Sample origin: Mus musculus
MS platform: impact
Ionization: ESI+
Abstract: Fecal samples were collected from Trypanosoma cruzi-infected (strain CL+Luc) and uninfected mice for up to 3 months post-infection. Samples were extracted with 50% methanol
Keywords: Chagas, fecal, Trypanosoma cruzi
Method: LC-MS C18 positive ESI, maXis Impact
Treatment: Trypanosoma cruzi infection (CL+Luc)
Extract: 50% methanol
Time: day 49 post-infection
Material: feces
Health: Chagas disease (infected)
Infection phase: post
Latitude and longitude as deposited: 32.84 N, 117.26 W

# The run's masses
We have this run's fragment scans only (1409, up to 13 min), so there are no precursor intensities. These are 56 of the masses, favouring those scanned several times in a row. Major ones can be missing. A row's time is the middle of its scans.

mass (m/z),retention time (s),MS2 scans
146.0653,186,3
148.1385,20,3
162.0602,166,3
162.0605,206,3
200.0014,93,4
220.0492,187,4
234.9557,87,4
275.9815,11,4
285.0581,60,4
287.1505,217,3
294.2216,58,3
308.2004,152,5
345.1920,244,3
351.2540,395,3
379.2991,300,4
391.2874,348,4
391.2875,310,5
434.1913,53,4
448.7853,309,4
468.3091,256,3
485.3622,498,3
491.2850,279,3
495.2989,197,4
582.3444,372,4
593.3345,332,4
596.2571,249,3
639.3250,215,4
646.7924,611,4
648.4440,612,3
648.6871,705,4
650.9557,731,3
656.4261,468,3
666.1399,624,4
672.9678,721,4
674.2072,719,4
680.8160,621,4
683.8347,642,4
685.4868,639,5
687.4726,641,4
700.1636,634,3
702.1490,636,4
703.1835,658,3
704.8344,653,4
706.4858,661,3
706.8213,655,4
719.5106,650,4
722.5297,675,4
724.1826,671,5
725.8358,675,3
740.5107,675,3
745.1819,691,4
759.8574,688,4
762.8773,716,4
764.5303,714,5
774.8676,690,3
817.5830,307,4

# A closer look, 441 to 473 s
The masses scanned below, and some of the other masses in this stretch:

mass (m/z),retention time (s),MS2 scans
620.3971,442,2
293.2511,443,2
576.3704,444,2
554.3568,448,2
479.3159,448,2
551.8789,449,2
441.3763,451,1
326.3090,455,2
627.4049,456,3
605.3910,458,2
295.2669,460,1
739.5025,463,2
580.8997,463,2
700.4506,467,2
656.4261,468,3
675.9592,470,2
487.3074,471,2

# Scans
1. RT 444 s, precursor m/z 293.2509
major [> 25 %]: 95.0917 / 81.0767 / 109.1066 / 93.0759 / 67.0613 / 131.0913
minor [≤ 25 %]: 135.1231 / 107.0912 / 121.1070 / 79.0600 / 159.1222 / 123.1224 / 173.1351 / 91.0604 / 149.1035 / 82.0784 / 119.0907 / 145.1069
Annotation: Likely formula C19H32O2 ([M+H]+, ion C19H33O2+). Some main peaks are unassigned, so the spectrum may be mixed.

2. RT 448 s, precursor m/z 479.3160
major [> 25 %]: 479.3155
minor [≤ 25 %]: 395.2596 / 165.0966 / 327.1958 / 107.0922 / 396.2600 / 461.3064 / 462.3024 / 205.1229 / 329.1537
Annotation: Likely formula C29H44O4 ([M+Na]+, ion C29H44NaO4+).
Candidates for C29H44O4 [M+Na]+, with the chance of each: 0.08 CC(C)=CC(O)C(O)C(C)=CCCC(C)=CCCC1(C)CCc2c(C)c(O)c(C)c(C)c2O1 (in silico); 0.04 CC(=CCCC(C)=CCCC1(C)CCc2c(C)c(O)c(C)c(C)c2O1)CCC=C(CO)CO; 0.88 something else
Assigned peaks: 479.3155 C29H44NaO4+ precursor; 461.3064 C29H42NaO3+ (H2O lost)

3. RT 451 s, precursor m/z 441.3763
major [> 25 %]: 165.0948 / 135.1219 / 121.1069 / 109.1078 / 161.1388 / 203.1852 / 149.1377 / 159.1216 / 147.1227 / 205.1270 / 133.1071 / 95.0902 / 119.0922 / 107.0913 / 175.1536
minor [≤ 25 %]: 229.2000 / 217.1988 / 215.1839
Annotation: The ion is C30H49O2+. Some main peaks are unassigned, so the spectrum may be mixed.

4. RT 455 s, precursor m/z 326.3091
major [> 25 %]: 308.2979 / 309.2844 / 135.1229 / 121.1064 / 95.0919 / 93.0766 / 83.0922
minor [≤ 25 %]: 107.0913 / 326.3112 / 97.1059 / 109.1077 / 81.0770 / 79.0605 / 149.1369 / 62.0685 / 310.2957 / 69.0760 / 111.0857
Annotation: Best ion formula, uncertain: C20H40NO2+. Some main peaks are unassigned, so the spectrum may be mixed.

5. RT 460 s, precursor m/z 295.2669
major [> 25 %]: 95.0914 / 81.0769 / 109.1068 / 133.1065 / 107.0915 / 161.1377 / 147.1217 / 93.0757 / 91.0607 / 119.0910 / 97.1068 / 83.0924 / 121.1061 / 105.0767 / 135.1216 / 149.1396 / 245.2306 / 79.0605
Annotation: Best ion formula, uncertain: C19H35O2+. Some main peaks are unassigned, so the spectrum may be mixed.

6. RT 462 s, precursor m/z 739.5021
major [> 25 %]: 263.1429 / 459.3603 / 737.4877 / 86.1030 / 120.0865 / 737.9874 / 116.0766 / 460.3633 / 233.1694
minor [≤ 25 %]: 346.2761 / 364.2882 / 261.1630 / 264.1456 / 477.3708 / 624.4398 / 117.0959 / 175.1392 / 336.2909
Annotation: The ion is C42H67N4O7+. This scan alone may not settle the call.

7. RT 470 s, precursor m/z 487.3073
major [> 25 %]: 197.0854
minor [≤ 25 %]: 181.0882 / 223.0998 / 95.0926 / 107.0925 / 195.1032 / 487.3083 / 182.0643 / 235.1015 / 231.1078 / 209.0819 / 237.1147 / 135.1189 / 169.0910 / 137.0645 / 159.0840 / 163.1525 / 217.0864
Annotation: The ion is C29H43O6+. This scan alone may not settle the call. Some main peaks are unassigned, so the spectrum may be mixed.

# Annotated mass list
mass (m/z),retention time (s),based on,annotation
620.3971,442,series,"probably a PEG-type polymer or detergent, one of a series with steps of C2H4O"
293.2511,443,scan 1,probably C19H32O2 [M+H]+ (the spectrum may be mixed)
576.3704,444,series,"probably a PEG-type polymer or detergent, one of a series with steps of C2H4O"
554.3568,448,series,"probably a PEG-type polymer or detergent, one of a series with steps of C2H4O"
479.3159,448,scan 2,probably C29H44O4 [M+Na]+
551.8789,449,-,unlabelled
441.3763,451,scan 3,probably C30H49O2+ (the spectrum may be mixed)
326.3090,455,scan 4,tentatively C20H40NO2+ (the spectrum may be mixed)
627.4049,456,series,"probably a PEG-type polymer or detergent, one of a series with steps of C2H4O"
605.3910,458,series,"probably a PEG-type polymer or detergent, one of a series with steps of C2H4O"
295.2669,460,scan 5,tentatively C19H35O2+ (the spectrum may be mixed)
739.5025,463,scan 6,probably C42H67N4O7+
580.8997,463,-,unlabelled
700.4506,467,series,"probably a PEG-type polymer or detergent, one of a series with steps of C2H4O"
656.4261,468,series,"probably a PEG-type polymer or detergent, one of a series with steps of C2H4O"
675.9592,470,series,"probably a PEG-type polymer or detergent, one of a series with steps of C2H4O"
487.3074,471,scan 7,probably C29H43O6+ (the spectrum may be mixed)